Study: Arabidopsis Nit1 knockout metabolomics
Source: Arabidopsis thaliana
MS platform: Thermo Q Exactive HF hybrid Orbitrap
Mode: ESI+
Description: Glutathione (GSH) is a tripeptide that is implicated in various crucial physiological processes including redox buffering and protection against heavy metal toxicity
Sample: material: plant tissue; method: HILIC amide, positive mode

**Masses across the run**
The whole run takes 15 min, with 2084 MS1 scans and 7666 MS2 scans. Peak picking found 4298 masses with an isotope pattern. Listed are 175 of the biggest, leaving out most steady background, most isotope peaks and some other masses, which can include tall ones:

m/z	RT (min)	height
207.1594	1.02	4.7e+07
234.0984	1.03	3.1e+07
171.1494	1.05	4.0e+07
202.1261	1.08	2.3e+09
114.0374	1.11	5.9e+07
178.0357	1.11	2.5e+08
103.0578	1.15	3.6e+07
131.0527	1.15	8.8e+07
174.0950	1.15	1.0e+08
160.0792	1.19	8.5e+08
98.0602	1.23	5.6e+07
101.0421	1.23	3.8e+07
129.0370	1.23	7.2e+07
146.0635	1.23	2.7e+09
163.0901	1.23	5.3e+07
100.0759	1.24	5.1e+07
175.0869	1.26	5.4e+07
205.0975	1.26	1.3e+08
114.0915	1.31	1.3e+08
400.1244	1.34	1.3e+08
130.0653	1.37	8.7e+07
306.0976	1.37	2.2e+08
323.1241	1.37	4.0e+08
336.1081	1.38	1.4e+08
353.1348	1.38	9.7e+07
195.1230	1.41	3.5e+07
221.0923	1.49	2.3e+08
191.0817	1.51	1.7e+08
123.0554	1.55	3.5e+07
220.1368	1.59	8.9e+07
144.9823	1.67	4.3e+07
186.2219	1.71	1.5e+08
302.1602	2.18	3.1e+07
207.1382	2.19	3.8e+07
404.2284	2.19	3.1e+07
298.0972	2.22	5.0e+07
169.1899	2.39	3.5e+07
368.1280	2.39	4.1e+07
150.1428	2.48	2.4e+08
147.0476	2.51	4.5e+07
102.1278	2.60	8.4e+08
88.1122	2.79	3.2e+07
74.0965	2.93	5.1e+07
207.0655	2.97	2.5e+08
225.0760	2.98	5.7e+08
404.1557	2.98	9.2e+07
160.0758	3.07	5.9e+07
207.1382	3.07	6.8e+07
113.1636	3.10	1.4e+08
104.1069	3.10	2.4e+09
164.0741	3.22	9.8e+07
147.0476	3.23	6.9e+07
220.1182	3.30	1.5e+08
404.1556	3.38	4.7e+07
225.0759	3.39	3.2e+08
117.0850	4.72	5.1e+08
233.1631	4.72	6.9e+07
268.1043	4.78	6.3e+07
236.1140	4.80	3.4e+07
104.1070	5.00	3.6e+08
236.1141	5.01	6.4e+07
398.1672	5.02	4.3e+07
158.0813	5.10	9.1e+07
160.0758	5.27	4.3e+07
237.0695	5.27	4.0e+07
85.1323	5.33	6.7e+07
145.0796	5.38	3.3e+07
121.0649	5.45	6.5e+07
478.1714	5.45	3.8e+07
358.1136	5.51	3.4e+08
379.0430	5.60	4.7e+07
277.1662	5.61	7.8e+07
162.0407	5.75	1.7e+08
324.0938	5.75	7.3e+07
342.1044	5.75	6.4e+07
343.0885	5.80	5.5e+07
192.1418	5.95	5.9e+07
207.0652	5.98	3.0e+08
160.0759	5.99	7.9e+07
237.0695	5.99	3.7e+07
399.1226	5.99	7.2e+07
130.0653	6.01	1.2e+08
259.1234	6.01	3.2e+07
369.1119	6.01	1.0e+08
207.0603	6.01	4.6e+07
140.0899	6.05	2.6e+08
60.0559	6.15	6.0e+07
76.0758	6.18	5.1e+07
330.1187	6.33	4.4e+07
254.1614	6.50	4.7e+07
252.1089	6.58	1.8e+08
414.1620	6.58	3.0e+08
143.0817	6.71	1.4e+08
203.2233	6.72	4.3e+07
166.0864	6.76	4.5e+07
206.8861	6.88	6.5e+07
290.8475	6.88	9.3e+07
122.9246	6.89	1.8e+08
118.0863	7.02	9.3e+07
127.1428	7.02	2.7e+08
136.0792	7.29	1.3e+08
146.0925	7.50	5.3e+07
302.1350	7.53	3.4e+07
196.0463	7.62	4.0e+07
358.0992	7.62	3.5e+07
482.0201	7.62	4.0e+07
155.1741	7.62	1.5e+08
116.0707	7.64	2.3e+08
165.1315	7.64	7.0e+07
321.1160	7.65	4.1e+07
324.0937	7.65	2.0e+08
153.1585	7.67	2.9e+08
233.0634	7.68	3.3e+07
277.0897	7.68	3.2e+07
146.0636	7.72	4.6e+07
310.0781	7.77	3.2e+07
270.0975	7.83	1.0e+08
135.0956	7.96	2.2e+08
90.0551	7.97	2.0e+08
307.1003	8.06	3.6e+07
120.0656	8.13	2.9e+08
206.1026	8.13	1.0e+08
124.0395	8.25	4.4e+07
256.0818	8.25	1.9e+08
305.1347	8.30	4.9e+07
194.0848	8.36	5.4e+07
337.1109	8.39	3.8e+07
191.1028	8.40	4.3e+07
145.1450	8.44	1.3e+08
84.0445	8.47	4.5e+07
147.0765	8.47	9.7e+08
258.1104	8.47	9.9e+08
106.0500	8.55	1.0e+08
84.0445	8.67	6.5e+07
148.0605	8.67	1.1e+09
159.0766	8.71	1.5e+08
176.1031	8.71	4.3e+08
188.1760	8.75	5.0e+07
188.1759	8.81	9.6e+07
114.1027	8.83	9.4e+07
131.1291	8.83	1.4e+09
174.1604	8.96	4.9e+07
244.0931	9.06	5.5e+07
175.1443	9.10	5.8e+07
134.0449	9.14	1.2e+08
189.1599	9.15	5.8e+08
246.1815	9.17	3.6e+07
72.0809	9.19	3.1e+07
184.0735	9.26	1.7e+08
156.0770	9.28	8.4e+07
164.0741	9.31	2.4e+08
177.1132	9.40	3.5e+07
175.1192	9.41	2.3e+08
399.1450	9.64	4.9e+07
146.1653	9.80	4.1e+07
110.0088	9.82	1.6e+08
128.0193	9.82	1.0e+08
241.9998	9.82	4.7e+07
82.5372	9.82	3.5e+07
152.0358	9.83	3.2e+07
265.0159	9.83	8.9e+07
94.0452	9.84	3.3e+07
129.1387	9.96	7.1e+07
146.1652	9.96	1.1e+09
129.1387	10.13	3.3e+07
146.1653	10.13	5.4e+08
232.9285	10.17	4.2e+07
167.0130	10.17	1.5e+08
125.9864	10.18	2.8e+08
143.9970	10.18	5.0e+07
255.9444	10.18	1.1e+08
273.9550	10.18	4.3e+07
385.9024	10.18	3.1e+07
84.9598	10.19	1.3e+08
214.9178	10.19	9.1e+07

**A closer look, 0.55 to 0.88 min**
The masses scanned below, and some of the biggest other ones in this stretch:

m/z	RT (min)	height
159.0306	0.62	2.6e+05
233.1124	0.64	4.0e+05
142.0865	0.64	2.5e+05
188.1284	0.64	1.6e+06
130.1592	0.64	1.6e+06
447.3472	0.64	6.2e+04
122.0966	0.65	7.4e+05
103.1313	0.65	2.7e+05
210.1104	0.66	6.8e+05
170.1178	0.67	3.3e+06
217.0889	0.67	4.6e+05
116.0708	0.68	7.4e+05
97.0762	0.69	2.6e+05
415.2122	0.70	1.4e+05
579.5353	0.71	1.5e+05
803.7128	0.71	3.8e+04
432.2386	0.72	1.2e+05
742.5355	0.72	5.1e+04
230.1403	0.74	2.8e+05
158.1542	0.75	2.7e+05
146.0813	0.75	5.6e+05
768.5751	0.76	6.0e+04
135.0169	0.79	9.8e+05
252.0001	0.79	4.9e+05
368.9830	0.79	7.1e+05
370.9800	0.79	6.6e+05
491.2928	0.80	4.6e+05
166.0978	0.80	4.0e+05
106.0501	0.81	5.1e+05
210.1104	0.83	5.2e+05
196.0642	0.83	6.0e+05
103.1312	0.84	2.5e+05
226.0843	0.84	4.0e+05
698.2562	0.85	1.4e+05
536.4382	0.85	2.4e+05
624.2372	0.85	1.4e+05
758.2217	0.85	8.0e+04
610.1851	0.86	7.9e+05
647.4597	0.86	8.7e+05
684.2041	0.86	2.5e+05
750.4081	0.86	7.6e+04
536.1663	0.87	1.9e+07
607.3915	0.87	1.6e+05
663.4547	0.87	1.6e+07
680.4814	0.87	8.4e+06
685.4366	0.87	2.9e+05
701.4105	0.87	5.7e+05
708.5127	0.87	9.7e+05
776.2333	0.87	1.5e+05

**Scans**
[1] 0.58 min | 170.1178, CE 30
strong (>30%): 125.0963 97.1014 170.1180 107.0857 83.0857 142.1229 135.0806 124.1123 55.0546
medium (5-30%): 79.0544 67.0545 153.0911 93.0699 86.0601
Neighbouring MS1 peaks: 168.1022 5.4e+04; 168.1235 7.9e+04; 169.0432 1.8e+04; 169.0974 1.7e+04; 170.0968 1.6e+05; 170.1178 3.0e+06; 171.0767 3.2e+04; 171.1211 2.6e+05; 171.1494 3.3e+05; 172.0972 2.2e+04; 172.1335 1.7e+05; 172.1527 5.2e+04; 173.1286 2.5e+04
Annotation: The ion is C9H16NO2+.
Assigned peaks: 55.0546 C4H7+; 67.0545 C5H7+; 79.0544 C6H7+ (loss of C3H9NO2); 83.0857 C6H11+ (loss of C3H5NO2); 86.0601 C4H8NO+ (loss of C5H8O); 93.0699 C7H9+ (loss of C2H7NO2); 97.1014 C7H13+ (loss of C2H3NO2); 107.0857 C8H11+ (loss of CH5NO2); 124.1123 C8H14N+ (loss of CH2O2); 125.0963 C8H13O+ (loss of CH3NO); 135.0806 C9H11O+ (loss of H2O + NH3); 142.1229 C8H16NO+ (loss of CO); 153.0911 C9H13O2+ (loss of NH3); 170.1180 C9H16NO2+ precursor

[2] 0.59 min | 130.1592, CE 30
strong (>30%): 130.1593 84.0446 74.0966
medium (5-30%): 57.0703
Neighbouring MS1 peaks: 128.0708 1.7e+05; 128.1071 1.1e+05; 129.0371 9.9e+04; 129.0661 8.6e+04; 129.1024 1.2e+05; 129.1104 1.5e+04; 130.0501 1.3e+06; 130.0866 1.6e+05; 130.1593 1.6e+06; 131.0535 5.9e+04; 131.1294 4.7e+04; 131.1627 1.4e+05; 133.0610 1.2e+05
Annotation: The ion is C8H20N+.

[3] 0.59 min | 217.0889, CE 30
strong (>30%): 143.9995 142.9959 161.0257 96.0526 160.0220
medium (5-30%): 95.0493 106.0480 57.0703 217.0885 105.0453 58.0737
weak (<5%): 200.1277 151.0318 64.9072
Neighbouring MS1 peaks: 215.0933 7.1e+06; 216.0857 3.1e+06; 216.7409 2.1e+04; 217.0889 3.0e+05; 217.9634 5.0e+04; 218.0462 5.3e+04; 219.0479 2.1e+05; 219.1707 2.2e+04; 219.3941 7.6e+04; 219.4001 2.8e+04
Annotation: Reads as magnesium adduct ion (MgC4H16N3O4Na+).

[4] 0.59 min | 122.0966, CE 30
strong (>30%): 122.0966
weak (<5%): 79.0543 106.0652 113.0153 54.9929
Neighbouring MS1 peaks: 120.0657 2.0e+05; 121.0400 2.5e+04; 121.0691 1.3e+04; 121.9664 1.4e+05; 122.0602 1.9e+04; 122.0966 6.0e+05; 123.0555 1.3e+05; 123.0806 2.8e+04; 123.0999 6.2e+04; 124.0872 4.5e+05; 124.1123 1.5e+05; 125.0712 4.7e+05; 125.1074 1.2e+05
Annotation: Ion C8H12N+, likely [M+H]+ of C8H11N; structure open.
Chance of each structure for C8H11N [M+H]+: 2,4,6-Trimethylpyridine, Cc1cc(C)nc(C)c1 37%; N,N-Dimethylaniline, CN(C)c1ccccc1 9%; 2-ethyl-6-methylpyridine, CCc1cccc(C)n1 9%; not listed 45%
Assigned peaks: 79.0543 C6H7+ (loss of C2H5N); 106.0652 C7H8N+ (loss of CH4); 122.0966 C8H12N+ precursor

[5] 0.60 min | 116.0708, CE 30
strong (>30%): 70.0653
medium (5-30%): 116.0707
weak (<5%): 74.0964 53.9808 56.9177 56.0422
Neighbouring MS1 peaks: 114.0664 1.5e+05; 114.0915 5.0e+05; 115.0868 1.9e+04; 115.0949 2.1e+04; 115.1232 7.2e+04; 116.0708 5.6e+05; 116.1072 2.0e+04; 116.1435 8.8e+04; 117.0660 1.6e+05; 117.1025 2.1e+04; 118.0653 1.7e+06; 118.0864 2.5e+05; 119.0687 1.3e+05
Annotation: Ion C5H10NO2+, likely [M+H]+ of C5H9NO2; structure open.
Chance of each structure for C5H9NO2 [M+H]+: Proline, O=C(O)C1CCCN1 39%; not listed 61%
Assigned peaks: 70.0653 C4H8N+ (loss of CH2O2); 116.0707 C5H10NO2+ precursor

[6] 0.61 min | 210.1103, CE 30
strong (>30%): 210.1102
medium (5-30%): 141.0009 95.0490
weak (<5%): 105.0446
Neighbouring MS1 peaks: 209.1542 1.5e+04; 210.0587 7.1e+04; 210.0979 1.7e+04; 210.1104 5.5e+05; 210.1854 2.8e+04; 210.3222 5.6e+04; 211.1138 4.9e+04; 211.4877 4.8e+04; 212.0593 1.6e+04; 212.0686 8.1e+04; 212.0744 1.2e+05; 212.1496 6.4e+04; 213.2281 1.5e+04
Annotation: The ion is C9H17NNaO3+. This ion alone may not settle the call.

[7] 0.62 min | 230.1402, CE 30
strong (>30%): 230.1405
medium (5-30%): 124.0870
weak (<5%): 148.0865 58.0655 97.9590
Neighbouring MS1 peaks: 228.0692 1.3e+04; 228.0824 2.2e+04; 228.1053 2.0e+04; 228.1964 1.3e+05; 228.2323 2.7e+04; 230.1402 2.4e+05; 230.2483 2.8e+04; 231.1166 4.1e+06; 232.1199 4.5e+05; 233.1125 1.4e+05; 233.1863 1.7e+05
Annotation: Tentative composition C12H16N5+.
Assigned peaks: 58.0655 C3H8N+; 124.0870 C6H10N3+; 148.0865 C8H10N3+ (loss of C4H6N2); 230.1405 C12H16N5+ precursor

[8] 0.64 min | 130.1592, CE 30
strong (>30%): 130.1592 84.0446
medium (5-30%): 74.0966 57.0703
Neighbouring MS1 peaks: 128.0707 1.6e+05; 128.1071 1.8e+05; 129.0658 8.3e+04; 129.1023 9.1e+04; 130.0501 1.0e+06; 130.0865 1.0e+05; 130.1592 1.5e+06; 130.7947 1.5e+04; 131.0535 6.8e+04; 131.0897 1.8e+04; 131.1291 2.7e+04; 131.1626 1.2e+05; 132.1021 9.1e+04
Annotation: The ion is C8H20N+.

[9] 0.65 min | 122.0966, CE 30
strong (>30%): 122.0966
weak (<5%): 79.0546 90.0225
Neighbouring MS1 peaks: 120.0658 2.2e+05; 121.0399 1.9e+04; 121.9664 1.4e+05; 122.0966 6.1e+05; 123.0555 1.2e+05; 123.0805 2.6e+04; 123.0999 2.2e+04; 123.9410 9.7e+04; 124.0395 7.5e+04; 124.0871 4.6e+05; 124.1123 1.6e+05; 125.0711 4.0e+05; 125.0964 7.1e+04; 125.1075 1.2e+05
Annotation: The ion is C8H12N+. A better scan would help confirm this.
Assigned peaks: 79.0546 C6H7+ (loss of C2H5N); 122.0966 C8H12N+ precursor

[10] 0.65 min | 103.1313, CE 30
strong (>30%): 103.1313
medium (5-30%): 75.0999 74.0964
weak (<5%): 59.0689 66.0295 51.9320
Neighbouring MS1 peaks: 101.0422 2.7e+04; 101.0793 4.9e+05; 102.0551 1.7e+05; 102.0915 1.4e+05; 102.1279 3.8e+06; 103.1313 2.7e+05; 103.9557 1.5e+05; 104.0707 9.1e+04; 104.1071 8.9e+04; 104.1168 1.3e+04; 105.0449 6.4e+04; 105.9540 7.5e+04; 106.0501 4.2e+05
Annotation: The ion is C6H16N+. The selected precursor is its M+1 isotope peak.

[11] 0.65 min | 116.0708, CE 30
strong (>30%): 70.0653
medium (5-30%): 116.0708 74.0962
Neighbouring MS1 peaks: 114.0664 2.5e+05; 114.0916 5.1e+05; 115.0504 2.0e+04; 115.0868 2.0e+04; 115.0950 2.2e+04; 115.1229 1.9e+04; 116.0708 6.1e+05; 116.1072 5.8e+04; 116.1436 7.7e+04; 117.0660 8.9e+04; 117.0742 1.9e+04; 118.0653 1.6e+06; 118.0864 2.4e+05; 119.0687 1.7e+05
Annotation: [M+H]+ of C5H9NO2; probably Proline, O=C(O)C1CCCN1 or a near isomer.
Chance of each structure for C5H9NO2 [M+H]+: Proline, O=C(O)C1CCCN1 43%; 2-(prop-1-enylamino)acetic acid, CC=CNCC(=O)O 3%; not listed 54%
Assigned peaks: 70.0653 C4H8N+ (loss of CH2O2); 116.0708 C5H10NO2+ precursor

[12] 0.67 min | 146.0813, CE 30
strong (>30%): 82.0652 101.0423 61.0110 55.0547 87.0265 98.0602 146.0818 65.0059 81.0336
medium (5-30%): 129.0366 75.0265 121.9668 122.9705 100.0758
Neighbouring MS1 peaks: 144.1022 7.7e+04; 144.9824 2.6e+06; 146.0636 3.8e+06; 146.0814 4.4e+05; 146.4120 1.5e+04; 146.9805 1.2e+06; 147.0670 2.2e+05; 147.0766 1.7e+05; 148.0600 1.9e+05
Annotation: Tentatively N-Isobutyrylglycine, CC(C)C(=O)NCC(=O)O or a related isomer (C6H11NO3, [M+H]+). The spectrum may be mixed.

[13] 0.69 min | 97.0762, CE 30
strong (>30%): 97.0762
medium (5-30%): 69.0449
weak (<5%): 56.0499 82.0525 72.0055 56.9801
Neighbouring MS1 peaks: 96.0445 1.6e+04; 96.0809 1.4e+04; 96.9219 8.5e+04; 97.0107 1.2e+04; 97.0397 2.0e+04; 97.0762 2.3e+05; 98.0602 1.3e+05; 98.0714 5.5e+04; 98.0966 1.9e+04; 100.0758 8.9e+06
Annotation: The ion is C5H9N2+.
Chance of each structure: 2-ethyl-1H-imidazole, CCc1ncc[nH]1 as [M+H]+ 25%; 1,3-dimethylimidazolium, Cn1cc[n+](C)c1 as [M]+ 6%; not listed 69%
Assigned peaks: 56.0499 C3H6N+ (loss of C2H3N); 69.0449 C3H5N2+ (loss of C2H4); 97.0762 C5H9N2+ precursor

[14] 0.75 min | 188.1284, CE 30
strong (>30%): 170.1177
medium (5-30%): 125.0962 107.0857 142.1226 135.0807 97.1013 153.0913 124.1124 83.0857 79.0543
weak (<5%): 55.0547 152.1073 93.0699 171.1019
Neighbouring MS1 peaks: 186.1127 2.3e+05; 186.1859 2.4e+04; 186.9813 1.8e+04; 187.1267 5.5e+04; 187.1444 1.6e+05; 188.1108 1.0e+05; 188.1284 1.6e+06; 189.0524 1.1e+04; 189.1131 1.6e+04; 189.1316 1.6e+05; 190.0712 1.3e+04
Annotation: Ion C9H18NO3+, likely [M+H]+ of C9H17NO3; structure open.
Chance of each structure for C9H17NO3 [M+H]+: 9-amino-9-oxononanoic acid, NC(=O)CCCCCCCC(=O)O 35%; 8-amino-7-oxononanoic acid, CC(N)C(=O)CCCCCC(=O)O 7%; 8-amino-2-methyl-8-oxooctanoic acid, CC(CCCCCC(N)=O)C(=O)O 5%; not listed 53%
Assigned peaks: 79.0543 C6H7+; 83.0857 C6H11+; 97.1013 C7H13+ (loss of C2H5NO3); 107.0857 C8H11+; 124.1124 C8H14N+ (loss of CH2O2 + H2O); 125.0962 C8H13O+ (loss of CH5NO2); 135.0807 C9H11O+ (loss of 2 H2O + NH3); 142.1226 C8H16NO+ (loss of CH2O2); 153.0913 C9H13O2+ (loss of H2O + NH3); 170.1177 C9H16NO2+ (loss of H2O)

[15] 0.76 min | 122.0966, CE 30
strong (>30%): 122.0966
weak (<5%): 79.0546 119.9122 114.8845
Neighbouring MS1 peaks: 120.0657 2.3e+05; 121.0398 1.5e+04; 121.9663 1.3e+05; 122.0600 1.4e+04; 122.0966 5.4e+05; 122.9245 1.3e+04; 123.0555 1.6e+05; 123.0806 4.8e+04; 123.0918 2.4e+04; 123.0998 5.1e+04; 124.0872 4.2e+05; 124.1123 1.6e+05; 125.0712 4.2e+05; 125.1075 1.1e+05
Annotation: The ion is C8H12N+.

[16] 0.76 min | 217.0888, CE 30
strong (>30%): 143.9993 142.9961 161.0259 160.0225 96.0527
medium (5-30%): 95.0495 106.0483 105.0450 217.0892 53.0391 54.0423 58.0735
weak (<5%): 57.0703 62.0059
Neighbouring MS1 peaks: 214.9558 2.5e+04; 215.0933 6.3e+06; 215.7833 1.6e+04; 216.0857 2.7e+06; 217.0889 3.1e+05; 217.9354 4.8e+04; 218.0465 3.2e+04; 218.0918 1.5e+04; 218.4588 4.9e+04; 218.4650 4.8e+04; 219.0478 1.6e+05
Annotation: Reads as magnesium adduct ion (MgC4H16N3O4Na+).

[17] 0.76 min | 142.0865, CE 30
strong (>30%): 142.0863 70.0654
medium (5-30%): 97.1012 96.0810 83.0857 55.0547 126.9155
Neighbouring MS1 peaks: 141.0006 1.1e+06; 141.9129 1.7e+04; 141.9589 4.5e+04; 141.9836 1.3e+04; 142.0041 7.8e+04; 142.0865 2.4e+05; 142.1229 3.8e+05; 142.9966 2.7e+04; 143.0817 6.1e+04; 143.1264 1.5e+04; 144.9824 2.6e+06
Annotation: The ion is C7H12NO2+.
Chance of each structure for C7H13NO3 [M+H-H2O]+: 1-(1-hydroxyethyl)pyrrolidine-2-carboxylic acid, CC(O)N1CCCC1C(=O)O 19%; not listed 81%
Assigned peaks: 55.0547 C4H7+ (loss of C3H5NO2); 70.0654 C4H8N+ (loss of C3H4O2); 83.0857 C6H11+ (loss of CHNO2); 96.0810 C6H10N+ (loss of CH2O2); 142.0863 C7H12NO2+ precursor

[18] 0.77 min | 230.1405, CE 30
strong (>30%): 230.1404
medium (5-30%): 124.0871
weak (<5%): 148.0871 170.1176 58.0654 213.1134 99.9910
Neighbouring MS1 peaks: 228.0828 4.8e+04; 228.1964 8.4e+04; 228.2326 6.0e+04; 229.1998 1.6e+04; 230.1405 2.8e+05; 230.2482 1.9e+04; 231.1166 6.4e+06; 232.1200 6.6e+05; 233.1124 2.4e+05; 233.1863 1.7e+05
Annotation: The ion is C12H16N5+. Class: Diazines. A better scan would help confirm this.
Assigned peaks: 58.0654 C3H8N+; 124.0871 C6H10N3+; 148.0871 C8H10N3+ (loss of C4H6N2); 213.1134 C12H13N4+ (loss of NH3); 230.1404 C12H16N5+ precursor

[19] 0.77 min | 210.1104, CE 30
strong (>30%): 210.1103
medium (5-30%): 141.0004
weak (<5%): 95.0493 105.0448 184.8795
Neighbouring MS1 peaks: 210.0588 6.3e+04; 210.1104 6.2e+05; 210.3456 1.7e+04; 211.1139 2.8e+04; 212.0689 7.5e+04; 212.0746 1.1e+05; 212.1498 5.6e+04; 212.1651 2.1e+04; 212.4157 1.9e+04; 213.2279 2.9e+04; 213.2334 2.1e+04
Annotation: The ion is C9H17NNaO3+. This ion alone may not settle the call.

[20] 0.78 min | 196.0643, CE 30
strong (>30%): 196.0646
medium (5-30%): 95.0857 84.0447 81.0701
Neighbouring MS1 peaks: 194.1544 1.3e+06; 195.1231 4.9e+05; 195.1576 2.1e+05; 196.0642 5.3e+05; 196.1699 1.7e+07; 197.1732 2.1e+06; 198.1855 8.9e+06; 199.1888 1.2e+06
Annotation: Tentative composition C6H14NO4S+. A better scan would help confirm this. The spectrum may be mixed.
Assigned peaks: 81.0701 C6H9+; 84.0447 C4H6NO+; 196.0646 C6H14NO4S+ precursor

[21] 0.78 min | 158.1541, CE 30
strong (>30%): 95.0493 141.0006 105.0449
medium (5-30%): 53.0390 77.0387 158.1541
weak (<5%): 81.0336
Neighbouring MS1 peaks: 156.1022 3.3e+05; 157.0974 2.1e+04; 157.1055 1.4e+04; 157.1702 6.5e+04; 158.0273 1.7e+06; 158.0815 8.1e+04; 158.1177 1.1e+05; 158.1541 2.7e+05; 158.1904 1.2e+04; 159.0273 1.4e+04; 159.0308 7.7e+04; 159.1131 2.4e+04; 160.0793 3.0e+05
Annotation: Tentative composition C9H20NO+. A better scan would help confirm this. Some main peaks are unassigned, so the spectrum may be mixed. The spectrum may be mixed.

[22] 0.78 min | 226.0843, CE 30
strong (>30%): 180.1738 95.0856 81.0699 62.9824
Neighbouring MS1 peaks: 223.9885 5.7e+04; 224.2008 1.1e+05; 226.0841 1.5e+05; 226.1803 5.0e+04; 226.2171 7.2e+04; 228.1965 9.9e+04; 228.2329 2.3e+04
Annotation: The ion is C9H17KNO3+. This ion alone may not settle the call.

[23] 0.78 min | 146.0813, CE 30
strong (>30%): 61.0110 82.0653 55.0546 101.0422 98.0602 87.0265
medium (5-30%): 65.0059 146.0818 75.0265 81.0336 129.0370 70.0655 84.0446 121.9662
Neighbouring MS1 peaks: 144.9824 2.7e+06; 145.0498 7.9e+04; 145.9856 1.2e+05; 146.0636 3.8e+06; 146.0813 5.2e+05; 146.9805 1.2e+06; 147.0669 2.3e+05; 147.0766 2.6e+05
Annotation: The ion is C6H12NO3+. The spectrum may be mixed.

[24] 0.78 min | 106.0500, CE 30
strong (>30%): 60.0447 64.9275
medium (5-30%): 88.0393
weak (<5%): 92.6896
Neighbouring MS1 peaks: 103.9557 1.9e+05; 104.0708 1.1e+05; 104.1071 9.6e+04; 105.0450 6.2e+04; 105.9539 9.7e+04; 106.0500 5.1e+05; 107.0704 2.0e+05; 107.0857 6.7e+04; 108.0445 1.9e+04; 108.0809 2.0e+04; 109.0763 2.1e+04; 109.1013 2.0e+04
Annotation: Ion C3H8NO3+, likely [M+H]+ of C3H7NO3; structure open. Class: Carboxylic acids and derivatives.
Chance of each structure for C3H7NO3 [M+H]+: SERINE, NC(CO)C(=O)O 40%; not listed 60%
Assigned peaks: 60.0447 C2H6NO+ (loss of CH2O2); 88.0393 C3H6NO2+ (loss of H2O)

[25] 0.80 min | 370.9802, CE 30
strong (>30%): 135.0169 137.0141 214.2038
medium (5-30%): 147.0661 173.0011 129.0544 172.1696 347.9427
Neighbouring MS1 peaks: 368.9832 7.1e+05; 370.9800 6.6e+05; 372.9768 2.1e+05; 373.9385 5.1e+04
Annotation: Fragments with one fitting formula: 129.0544 C6H9O3+.

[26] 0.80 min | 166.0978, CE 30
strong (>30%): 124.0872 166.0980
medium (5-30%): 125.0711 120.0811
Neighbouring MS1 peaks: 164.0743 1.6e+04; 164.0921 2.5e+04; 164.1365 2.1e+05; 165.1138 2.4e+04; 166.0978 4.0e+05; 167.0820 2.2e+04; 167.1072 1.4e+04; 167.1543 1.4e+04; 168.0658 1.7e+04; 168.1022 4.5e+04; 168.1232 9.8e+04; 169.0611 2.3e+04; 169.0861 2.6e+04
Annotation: Ion C8H12N3O+, likely [M+H]+ of C8H11N3O; structure open.
Assigned peaks: 124.0872 C6H10N3+ (loss of C2H2O); 125.0711 C6H9N2O+ (loss of C2H3N); 166.0980 C8H12N3O+ precursor

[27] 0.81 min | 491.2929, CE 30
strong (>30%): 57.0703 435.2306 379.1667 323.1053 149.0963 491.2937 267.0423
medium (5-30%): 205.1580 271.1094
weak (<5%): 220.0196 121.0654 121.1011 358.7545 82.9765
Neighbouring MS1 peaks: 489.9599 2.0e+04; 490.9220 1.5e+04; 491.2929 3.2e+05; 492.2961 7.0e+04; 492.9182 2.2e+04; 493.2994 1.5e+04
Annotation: Ion C28H44O5P+, likely [M+H]+ of C28H43O5P; structure open.
Assigned peaks: 57.0703 C4H9+; 149.0963 C10H13O+; 205.1580 C14H21O+; 267.0423 C12H12O5P+; 271.1094 C13H20O4P+; 323.1053 C16H20O5P+; 379.1667 C20H28O5P+; 435.2306 C24H36O5P+ (loss of C4H8); 491.2937 C28H44O5P+ precursor

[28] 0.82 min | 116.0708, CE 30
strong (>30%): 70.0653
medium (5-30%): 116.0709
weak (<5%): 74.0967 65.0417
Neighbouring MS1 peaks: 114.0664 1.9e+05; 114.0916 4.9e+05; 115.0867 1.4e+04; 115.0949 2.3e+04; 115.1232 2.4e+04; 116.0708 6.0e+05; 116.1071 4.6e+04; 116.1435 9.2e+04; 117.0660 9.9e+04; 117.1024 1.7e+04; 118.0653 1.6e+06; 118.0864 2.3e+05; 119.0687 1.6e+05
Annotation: Ion C5H10NO2+, likely [M+H]+ of C5H9NO2; structure open.
Chance of each structure for C5H9NO2 [M+H]+: Proline, O=C(O)C1CCCN1 36%; Allylglycine, C=CCC(N)C(=O)O 3%; not listed 61%
Assigned peaks: 70.0653 C4H8N+ (loss of CH2O2); 116.0709 C5H10NO2+ precursor

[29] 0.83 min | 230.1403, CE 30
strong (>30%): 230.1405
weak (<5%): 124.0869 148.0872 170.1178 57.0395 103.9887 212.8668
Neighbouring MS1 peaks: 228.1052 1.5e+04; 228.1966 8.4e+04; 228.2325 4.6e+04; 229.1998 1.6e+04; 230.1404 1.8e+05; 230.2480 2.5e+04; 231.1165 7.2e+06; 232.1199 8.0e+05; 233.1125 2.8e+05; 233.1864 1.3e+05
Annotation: The ion is C12H16N5+. A better scan would help confirm this.

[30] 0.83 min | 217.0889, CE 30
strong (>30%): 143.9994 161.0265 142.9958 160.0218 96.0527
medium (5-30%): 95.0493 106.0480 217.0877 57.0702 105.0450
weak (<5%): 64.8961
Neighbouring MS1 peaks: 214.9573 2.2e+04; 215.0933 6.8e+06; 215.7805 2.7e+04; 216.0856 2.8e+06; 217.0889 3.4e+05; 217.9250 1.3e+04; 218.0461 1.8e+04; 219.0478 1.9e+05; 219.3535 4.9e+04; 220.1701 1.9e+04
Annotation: Reads as magnesium adduct ion (MgC4H16N3O4Na+).

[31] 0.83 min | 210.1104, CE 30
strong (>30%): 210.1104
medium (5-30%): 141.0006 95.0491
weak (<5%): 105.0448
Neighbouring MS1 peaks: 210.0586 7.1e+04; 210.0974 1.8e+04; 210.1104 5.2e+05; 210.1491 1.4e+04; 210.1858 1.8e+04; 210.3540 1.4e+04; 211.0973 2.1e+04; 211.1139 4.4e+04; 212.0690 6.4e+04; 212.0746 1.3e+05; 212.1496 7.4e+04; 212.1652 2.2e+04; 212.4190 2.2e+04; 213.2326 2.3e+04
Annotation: The ion is C9H17NNaO3+. This ion alone may not settle the call.

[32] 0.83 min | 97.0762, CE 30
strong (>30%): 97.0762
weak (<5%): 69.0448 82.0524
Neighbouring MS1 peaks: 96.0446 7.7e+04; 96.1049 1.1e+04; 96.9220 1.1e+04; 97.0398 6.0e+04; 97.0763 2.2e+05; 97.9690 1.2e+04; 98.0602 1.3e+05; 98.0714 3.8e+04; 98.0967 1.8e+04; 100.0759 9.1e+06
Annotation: Ion C5H9N2+, likely [M+H]+ of C5H8N2; structure open.
Chance of each structure for C5H8N2 [M+H]+: 2-ethyl-1H-imidazole, CCc1ncc[nH]1 18%; 1-ethylimidazole, CCn1ccnc1 5%; 5-ethyl-1H-imidazole, CCc1cnc[nH]1 4%; not listed 73%
Assigned peaks: 69.0448 C3H5N2+ (loss of C2H4); 97.0762 C5H9N2+ precursor

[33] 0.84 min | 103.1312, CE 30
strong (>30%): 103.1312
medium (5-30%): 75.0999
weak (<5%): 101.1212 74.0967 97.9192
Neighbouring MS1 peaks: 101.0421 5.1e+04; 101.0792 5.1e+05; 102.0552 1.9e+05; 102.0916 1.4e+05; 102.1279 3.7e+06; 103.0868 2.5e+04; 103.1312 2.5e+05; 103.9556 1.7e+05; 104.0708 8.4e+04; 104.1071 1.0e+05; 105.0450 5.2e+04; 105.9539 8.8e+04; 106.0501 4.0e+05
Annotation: The ion is C6H16N+. The selected precursor is its M+1 isotope peak.

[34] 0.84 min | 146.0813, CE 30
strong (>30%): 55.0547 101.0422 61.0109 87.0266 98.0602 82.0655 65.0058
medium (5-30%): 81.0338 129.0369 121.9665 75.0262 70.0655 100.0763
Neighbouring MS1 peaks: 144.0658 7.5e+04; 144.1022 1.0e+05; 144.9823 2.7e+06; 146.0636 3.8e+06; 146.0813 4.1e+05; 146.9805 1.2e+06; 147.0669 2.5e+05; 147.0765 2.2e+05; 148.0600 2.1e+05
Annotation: Tentatively N-Isobutyrylglycine, CC(C)C(=O)NCC(=O)O or a related isomer (C6H11NO3, [M+H]+). The spectrum may be mixed.

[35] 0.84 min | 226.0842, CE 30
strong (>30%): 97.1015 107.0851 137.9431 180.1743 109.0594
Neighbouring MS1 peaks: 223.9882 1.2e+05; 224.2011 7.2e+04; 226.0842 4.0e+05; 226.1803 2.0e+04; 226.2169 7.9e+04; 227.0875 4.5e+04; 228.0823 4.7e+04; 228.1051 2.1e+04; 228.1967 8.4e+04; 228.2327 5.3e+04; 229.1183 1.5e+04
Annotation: The ion is C9H17KNO3+. This ion alone may not settle the call.

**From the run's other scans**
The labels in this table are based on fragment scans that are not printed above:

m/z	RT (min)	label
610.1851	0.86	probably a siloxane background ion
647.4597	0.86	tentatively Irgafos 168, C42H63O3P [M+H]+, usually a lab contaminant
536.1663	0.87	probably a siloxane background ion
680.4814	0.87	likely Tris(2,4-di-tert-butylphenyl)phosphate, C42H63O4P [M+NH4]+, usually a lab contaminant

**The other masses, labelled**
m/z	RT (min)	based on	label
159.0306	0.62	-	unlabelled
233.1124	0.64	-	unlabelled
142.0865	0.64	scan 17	C7H12NO2+
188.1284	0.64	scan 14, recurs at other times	probably C9H17NO3 [M+H]+ (perhaps background, or a peak's tail)
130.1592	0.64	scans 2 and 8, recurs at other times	probably C8H20N+ (perhaps background, or a peak's tail)
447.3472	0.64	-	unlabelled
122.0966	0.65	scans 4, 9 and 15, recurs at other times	probably C8H11N [M+H]+ (perhaps background, or a peak's tail)
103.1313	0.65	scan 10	perhaps an isotope peak of C6H16N+
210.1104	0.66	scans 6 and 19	probably C9H17NNaO3+
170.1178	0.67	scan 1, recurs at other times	C9H16NO2+ (perhaps background, or a peak's tail)
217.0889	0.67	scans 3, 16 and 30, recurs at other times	probably a magnesium adduct ion (perhaps background, or a peak's tail)
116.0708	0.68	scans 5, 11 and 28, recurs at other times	likely Proline or an isomer, C5H9NO2 [M+H]+ (perhaps background, or a peak's tail)
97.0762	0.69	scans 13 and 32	probably C5H8N2 [M+H]+
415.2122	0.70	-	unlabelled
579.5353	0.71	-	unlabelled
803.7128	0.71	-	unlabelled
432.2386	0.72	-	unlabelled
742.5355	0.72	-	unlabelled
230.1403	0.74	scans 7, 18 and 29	tentatively C12H16N5+
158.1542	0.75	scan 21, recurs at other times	tentatively C9H20NO+ (the spectrum may be mixed) (perhaps background, or a peak's tail)
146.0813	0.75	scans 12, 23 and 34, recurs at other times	tentatively N-Isobutyrylglycine or an isomer, C6H11NO3 [M+H]+ (the spectrum may be mixed) (perhaps background, or a peak's tail)
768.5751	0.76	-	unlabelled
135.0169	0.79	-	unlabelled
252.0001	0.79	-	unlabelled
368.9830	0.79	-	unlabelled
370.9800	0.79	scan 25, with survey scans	probably an isotope peak of 368.9830
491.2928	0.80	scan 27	probably C28H43O5P [M+H]+
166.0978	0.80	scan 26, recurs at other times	probably C8H11N3O [M+H]+ (perhaps background, or a peak's tail)
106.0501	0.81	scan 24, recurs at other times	probably C3H7NO3 [M+H]+ (perhaps background, or a peak's tail)
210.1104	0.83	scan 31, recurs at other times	probably C9H17NNaO3+ (perhaps background, or a peak's tail)
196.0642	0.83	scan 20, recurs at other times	tentatively C6H14NO4S+ (the spectrum may be mixed) (perhaps background, or a peak's tail)
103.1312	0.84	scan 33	perhaps an isotope peak of C6H16N+
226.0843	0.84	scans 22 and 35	probably C9H17KNO3+
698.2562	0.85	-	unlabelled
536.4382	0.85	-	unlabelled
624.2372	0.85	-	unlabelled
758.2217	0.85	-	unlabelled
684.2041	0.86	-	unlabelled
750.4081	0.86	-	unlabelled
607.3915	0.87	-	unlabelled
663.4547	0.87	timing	probably [M+H]+ of the molecule that gives 680.4814 (likely Tris(2,4-di-tert-butylphenyl)phosphate), usually a lab contaminant
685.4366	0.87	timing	probably [M+Na]+ of the molecule that gives 680.4814 (likely Tris(2,4-di-tert-butylphenyl)phosphate), usually a lab contaminant
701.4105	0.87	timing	probably [M+K]+ of the molecule that gives 680.4814 (likely Tris(2,4-di-tert-butylphenyl)phosphate), usually a lab contaminant
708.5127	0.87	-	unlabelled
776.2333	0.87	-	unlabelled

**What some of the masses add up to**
- At 0.87 min, 4 masses probably come from one molecule, likely Tris(2,4-di-tert-butylphenyl)phosphate (C42H63O4P), usually a lab contaminant: 680.4814 [M+NH4]+, 663.4547 [M+H]+, 685.4366 [M+Na]+ and 701.4105 [M+K]+.